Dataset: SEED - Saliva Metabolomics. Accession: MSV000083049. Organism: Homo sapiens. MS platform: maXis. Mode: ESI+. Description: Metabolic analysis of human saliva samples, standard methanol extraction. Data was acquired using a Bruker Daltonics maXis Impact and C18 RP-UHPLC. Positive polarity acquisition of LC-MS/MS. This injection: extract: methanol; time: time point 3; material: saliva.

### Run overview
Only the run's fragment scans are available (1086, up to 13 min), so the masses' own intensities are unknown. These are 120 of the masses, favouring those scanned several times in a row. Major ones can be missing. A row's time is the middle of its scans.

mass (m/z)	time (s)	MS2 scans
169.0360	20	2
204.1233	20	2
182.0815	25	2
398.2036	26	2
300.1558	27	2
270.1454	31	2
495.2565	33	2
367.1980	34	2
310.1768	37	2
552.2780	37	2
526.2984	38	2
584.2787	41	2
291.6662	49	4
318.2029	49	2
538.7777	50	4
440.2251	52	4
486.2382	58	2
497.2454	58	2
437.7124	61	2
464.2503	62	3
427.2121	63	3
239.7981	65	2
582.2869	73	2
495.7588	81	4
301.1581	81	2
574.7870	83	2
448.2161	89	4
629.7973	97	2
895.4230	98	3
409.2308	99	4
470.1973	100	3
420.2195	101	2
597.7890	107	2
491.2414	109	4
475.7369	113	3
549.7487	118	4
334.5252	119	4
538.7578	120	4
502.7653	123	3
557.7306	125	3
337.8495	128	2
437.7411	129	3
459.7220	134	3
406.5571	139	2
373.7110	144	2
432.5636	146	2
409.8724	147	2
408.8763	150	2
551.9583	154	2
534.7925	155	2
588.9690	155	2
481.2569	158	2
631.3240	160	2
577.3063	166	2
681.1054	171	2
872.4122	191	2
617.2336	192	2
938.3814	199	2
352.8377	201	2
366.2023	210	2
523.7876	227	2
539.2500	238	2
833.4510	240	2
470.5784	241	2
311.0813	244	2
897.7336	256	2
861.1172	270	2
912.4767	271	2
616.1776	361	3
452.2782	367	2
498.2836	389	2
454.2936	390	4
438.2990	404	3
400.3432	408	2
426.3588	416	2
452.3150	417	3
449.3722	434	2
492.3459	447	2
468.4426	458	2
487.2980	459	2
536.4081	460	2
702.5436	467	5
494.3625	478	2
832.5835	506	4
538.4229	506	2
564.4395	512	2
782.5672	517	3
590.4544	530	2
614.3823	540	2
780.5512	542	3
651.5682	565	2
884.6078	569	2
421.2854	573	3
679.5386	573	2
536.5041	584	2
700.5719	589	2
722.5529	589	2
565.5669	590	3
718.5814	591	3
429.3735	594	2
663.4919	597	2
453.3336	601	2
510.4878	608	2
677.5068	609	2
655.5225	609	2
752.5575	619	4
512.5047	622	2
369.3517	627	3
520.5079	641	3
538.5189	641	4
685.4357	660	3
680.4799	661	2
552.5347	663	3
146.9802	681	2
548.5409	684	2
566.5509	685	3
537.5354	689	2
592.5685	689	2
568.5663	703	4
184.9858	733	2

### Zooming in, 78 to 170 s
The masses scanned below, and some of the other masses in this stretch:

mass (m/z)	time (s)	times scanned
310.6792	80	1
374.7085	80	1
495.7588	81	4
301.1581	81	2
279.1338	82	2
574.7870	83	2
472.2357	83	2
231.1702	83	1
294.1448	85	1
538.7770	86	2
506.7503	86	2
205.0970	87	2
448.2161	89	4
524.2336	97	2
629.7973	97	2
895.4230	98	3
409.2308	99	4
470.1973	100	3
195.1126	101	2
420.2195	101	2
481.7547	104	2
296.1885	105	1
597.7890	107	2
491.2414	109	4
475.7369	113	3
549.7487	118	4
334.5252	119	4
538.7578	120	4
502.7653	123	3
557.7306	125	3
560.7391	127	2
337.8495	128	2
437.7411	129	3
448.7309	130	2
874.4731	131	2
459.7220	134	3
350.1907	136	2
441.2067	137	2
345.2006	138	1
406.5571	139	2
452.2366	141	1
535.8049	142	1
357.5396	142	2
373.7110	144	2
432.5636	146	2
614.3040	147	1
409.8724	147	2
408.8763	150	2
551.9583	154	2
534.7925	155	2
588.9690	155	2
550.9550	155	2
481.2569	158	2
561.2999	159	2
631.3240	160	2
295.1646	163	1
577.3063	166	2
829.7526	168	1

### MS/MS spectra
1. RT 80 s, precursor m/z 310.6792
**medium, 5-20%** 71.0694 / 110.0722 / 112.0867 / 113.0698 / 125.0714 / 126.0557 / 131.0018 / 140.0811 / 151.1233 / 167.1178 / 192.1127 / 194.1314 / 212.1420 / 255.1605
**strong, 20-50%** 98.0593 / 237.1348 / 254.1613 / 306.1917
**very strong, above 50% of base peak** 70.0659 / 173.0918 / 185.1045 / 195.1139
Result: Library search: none. No confident formula. Fragments with one fitting formula: 70.0659 C4H8N+.

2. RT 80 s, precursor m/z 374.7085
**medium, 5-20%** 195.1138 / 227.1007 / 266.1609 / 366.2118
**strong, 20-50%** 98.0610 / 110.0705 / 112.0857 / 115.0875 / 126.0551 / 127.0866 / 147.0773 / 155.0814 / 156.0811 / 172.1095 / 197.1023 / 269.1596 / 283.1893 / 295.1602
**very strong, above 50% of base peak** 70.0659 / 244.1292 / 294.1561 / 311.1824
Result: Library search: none. No confident formula. Fragments with one fitting formula: 156.0811 C11H10N+, 115.0875 C5H11N2O+, 98.0610 C5H8NO+, 70.0659 C4H8N+.

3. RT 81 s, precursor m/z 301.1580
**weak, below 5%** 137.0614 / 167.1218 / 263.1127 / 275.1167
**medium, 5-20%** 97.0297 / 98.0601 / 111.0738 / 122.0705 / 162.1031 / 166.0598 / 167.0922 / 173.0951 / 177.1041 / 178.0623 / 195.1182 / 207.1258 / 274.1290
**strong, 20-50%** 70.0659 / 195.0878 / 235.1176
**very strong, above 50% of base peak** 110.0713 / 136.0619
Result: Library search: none. No confident formula. Fragments with one fitting formula: 97.0297 C5H5O2+, 70.0659 C4H8N+.

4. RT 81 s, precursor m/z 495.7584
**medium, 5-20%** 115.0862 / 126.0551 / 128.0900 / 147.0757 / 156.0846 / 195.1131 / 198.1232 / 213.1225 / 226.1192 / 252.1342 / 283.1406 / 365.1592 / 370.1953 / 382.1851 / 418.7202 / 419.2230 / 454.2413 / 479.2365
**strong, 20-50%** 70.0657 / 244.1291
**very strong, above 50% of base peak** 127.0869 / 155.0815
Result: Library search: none. No confident formula. Fragments with one fitting formula: 147.0757 C5H11N2O3+, 115.0862 C5H11N2O+, 70.0657 C4H8N+.

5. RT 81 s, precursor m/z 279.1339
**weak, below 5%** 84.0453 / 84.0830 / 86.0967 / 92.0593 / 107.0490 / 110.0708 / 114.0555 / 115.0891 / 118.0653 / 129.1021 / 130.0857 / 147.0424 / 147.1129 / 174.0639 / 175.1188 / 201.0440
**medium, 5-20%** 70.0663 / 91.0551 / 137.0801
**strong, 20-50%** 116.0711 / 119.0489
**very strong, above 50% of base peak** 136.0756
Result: Formula C14H18N2O4, ion [M+H]+. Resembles tyrosyl-proline (NC(Cc1ccc(O)cc1)C(=O)N1CCCC1C(=O)O) but not peak for peak; possibly an isomer. Compound class: Organic acids and derivatives > Carboxylic acids and derivatives.
Peaks: 70.0663 = C4H8N+ | 91.0551 = C7H7+ (C7H12N2O4 lost) | 114.0555 = C5H8NO2+ (C9H11NO2 lost) | 116.0711 = C5H10NO2+ (C9H9NO2 lost) | 118.0653 = C8H8N+ (C6H11NO4 lost) | 119.0489 = C8H7O+ (C6H12N2O3 lost) | 136.0756 = C8H10NO+ (C6H9NO3 lost)

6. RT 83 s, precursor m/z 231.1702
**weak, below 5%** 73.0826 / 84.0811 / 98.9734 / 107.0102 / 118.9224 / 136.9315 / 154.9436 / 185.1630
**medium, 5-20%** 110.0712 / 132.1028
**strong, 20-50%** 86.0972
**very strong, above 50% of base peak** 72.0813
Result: Ion C11H23N2O3+, likely [M+H]+ of C11H22N2O3; structure open. Likely class: Carboxylic acids and derivatives.
Peaks: 72.0813 = C4H10N+ (C7H13NO3 lost) | 84.0811 = C5H10N+ (C6H13NO3 lost) | 86.0972 = C5H12N+ (C6H11NO3 lost) | 132.1028 = C6H14NO2+ (C5H9NO lost)

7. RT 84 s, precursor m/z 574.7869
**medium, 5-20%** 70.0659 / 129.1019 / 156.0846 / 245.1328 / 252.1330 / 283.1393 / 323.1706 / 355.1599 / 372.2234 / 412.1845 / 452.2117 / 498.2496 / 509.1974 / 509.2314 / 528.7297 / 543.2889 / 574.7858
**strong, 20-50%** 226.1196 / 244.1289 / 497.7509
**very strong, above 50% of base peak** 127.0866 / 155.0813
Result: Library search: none. No confident formula. Fragments with one fitting formula: 70.0659 C4H8N+.

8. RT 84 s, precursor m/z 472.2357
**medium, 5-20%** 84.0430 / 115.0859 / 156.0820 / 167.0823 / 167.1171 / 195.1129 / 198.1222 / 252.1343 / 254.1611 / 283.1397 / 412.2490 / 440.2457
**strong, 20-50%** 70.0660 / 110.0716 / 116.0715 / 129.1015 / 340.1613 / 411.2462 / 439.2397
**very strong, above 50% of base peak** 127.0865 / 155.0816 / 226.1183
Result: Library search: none. No confident formula. Fragments with one fitting formula: 116.0715 C5H10NO2+, 115.0859 C5H11N2O+, 70.0660 C4H8N+.

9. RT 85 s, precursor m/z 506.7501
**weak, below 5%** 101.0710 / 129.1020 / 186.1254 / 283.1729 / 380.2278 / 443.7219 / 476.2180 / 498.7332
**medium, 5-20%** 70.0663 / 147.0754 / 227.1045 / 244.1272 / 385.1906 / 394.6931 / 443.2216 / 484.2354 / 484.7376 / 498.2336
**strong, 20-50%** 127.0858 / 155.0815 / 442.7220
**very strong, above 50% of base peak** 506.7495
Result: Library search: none. No confident formula. Fragments with one fitting formula: 101.0710 C4H9N2O+, 70.0663 C4H8N+.

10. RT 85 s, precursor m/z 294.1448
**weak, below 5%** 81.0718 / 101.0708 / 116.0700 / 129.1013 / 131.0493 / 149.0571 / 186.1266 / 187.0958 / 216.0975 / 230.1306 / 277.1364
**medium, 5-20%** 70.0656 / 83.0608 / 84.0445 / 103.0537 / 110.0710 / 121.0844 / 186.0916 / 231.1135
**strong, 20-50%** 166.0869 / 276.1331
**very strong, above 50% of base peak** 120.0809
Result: [M+H]+ of C14H19N3O4; probably Gln-Phe, NC(=O)CCC(N)C(=O)NC(Cc1ccccc1)C(=O)O or a near isomer. Likely class: Carboxylic acids and derivatives.
Peaks: 70.0656 = C4H8N+ | 83.0608 = C4H7N2+ | 84.0445 = C4H6NO+ | 101.0708 = C4H9N2O+ (C10H11NO3 lost) | 103.0537 = C8H7+ (C6H13N3O4 lost) | 110.0710 = C5H8N3+ (C9H12O4 lost) | 120.0809 = C8H10N+ (C6H10N2O4 lost) | 131.0493 = C9H7O+ (C5H13N3O3 lost) | 166.0869 = C9H12NO2+ (C5H8N2O2 lost) | 186.0916 = C12H12NO+ (C2H8N2O3 lost) | 230.1306 = C13H16N3O+ (CH2O2 + H2O lost) | 231.1135 = C13H15N2O2+ (CH5NO2 lost) | 276.1331 = C14H18N3O3+ (H2O lost)

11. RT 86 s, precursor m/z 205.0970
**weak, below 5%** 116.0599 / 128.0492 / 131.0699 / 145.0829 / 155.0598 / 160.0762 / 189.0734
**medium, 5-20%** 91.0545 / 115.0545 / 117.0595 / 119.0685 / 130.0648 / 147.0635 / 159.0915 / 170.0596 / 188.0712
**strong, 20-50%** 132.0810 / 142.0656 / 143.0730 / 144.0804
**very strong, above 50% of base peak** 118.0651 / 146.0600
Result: [M+H]+ of Tryptophan (C11H12N2O2); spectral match. NC(Cc1c[nH]c2ccccc12)C(=O)O. Class: Indoles and derivatives.
Peaks: 91.0545 = C7H7+ (C4H6N2O2 lost) | 115.0545 = C9H7+ (C2H6N2O2 lost) | 118.0651 = C8H8N+ from *c1c[nH]c2ccccc12 | 130.0648 = C9H8N+ indolylmethyl (quinolinium) | 132.0810 = C9H10N+ from *Cc1c[nH]c2ccccc12 | 142.0656 = C10H8N+ (CH5NO2 lost) | 143.0730 = C10H9N+• | 144.0804 = C10H10N+ (CH3NO2 lost) | 146.0600 = C9H8NO+ (C2H5NO lost) | 159.0915 = C10H11N2+ tryptophan immonium | 170.0596 = C11H8NO+ (H2O + NH3 lost) | 188.0712 = C11H10NO2+ (NH3 lost)

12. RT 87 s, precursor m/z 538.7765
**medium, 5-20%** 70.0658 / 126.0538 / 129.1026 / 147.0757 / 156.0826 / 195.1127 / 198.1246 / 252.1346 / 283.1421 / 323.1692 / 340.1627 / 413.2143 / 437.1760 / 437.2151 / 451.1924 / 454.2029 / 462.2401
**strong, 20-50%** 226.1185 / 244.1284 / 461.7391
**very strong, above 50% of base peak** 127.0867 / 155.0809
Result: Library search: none. No confident formula. Fragments with one fitting formula: 147.0757 C5H11N2O3+, 70.0658 C4H8N+.

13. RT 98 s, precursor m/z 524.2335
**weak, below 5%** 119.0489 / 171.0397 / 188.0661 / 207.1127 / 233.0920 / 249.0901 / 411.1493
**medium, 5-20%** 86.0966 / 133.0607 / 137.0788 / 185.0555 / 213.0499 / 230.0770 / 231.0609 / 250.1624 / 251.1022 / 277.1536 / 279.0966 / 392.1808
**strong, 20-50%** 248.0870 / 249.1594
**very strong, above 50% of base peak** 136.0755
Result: Ion C23H34N5O9+, likely [M+H]+ of C23H33N5O9; structure open. Likely class: Polypeptides.
Peaks: 86.0966 = C5H12N+ | 133.0607 = C4H9N2O3+ | 136.0755 = C8H10NO+ | 185.0555 = C7H9N2O4+ | 230.0770 = C8H12N3O5+ | 231.0609 = C8H11N2O6+ | 248.0870 = C8H14N3O6+ | 249.1594 = C14H21N2O2+ | 251.1022 = C12H15N2O4+ | 411.1493 = C17H23N4O8+ (C6H11NO lost)

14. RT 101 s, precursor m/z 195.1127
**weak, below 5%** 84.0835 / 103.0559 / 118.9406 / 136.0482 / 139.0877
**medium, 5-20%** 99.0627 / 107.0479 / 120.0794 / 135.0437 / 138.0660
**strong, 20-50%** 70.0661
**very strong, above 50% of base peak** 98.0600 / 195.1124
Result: The ion is C10H15N2O2+.
Peaks: 70.0661 = C4H8N+ (C6H7NO2 lost) | 98.0600 = C5H8NO+ (C5H7NO lost) | 135.0437 = C8H7O2+ (C2H8N2 lost) | 139.0877 = C7H11N2O+ (C3H4O lost) | 195.1124 = precursor

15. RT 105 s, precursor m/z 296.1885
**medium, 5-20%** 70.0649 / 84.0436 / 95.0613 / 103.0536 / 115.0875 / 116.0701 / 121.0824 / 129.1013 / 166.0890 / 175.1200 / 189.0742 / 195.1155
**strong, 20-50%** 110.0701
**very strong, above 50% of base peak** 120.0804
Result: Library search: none. No confident formula. Fragments with one fitting formula: 95.0613 C5H7N2+, 70.0649 C4H8N+.

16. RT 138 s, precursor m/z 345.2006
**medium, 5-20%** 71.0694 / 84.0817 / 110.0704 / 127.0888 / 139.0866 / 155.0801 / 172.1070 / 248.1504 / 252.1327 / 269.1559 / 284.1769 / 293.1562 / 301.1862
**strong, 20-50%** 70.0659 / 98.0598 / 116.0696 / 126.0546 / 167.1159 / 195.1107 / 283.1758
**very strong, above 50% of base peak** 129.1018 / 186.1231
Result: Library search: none. No confident formula. Fragments with one fitting formula: 84.0817 C5H10N+, 70.0659 C4H8N+.

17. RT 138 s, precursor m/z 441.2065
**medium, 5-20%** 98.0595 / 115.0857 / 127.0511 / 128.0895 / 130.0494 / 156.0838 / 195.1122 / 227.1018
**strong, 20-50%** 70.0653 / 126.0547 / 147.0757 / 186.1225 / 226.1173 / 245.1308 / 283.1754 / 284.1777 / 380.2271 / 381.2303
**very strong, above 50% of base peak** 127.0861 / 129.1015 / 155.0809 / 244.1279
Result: Ion C18H29N6O7+, likely [M+H]+ of C18H28N6O7; structure open.
Structure candidates for C18H28N6O7 [M+H]+, most likely first: NC(=O)CCC(NC(=O)C1CCCN1C(=O)C1CCCN1C(=O)CNC(N)=O)C(=O)O (in silico) (0.17) | other (0.83)
Peaks: 70.0653 = C4H8N+ | 98.0595 = C5H8NO+ | 126.0547 = C6H8NO2+ | 127.0511 = C5H7N2O2+ | 127.0861 = C6H11N2O+ | 130.0494 = C5H8NO3+ | 244.1279 = C8H16N6O3+• | 284.1777 = C17H22N3O+ (CH7N3O6 lost)

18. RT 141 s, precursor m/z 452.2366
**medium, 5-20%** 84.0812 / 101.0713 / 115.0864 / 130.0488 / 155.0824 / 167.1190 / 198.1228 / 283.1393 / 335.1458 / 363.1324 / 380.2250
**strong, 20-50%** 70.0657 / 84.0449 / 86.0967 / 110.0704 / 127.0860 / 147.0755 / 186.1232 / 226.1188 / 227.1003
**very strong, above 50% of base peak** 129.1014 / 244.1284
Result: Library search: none. No confident formula. Fragments with one fitting formula: 167.1190 C9H15N2O+, 115.0864 C5H11N2O+, 101.0713 C4H9N2O+, 86.0967 C5H12N+, 84.0812 C5H10N+, 84.0449 C4H6NO+, 70.0657 C4H8N+.

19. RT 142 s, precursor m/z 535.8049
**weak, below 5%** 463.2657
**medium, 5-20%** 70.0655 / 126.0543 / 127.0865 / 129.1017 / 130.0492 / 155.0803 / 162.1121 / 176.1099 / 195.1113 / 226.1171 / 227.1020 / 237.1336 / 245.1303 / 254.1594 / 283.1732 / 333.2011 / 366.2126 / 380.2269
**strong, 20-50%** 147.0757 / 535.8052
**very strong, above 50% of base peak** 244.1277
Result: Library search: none. No confident formula. Fragments with one fitting formula: 147.0757 C5H11N2O3+, 70.0655 C4H8N+.

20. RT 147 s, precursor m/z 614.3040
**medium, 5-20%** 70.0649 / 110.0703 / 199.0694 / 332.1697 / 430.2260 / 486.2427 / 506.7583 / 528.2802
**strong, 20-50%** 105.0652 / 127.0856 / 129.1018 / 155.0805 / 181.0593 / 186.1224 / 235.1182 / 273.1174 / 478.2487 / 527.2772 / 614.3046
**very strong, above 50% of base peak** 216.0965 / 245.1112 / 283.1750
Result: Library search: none. No confident formula. Fragments with one fitting formula: 105.0652 C3H9N2O2+, 70.0649 C4H8N+.

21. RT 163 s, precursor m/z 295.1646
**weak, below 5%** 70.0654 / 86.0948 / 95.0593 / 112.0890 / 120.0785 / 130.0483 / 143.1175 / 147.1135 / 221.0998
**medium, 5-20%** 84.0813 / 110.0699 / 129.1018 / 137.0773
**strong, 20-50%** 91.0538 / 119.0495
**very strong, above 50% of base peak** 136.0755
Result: [M+H]+ of C15H22N2O4: H-Tyr-Leu-OH, CC(C)CC(NC(=O)C(N)Cc1ccc(O)cc1)C(=O)O, or an isomer much like it. Likely class: Carboxylic acids and derivatives.
Structure candidates for C15H22N2O4 [M+H]+, most likely first: H-Tyr-Leu-OH, CC(C)CC(NC(=O)C(N)Cc1ccc(O)cc1)C(=O)O (0.39) | H-Tyr-Ile-OH, CCC(C)C(NC(=O)C(N)Cc1ccc(O)cc1)C(=O)O (0.09) | other (0.52)
Peaks: 84.0813 = C5H10N+ | 91.0538 = C7H7+ | 119.0495 = C8H7O+ (C7H16N2O3 lost) | 129.1018 = C6H13N2O+ (C9H10O3 lost) | 136.0755 = C8H10NO+ (C7H13NO3 lost) | 147.1135 = C6H15N2O2+ (C9H8O2 lost)

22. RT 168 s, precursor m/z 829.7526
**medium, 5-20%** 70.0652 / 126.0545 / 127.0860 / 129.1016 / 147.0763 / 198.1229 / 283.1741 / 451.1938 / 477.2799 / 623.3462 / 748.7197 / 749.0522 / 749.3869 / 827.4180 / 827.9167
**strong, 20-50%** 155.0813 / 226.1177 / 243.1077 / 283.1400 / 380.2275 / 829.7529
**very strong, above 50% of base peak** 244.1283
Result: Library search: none. No confident formula. Fragments with one fitting formula: 147.0763 C5H11N2O3+, 70.0652 C4H8N+.

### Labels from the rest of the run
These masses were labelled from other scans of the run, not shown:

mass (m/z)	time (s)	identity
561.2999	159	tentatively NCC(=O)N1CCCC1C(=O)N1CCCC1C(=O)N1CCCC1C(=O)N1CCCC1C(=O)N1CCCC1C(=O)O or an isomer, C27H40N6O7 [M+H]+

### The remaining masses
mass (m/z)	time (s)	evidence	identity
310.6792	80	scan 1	unknown
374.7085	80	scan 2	unknown
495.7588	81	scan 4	unknown
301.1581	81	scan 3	unknown
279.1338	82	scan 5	tentatively tyrosyl-proline or an isomer, C14H18N2O4 [M+H]+
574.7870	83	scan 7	unknown
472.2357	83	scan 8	unknown
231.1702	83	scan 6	probably C11H22N2O3 [M+H]+
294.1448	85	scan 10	likely Gln-Phe or an isomer, C14H19N3O4 [M+H]+
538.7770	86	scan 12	unknown
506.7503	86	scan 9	unknown
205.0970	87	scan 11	putatively Tryptophan, C11H12N2O2 [M+H]+
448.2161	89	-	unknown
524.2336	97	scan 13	probably C23H33N5O9 [M+H]+
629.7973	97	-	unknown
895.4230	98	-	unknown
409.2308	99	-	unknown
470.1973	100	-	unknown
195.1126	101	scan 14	C10H15N2O2+
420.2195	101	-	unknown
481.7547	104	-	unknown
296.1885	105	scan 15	unknown
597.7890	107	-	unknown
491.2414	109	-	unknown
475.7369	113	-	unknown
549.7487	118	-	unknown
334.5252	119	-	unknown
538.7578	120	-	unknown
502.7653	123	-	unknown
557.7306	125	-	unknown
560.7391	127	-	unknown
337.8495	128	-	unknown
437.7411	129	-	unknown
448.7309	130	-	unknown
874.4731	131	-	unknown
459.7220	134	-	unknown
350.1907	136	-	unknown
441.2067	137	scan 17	probably C18H28N6O7 [M+H]+
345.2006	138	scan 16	unknown
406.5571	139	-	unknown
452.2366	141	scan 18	unknown
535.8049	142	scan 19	unknown
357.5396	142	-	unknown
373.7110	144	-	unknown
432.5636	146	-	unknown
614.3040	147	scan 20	unknown
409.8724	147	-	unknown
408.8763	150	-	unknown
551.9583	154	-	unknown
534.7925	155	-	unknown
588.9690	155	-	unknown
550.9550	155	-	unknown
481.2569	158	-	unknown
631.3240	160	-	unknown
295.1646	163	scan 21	H-Tyr-Leu-OH or an isomer, C15H22N2O4 [M+H]+
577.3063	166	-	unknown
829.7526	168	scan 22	unknown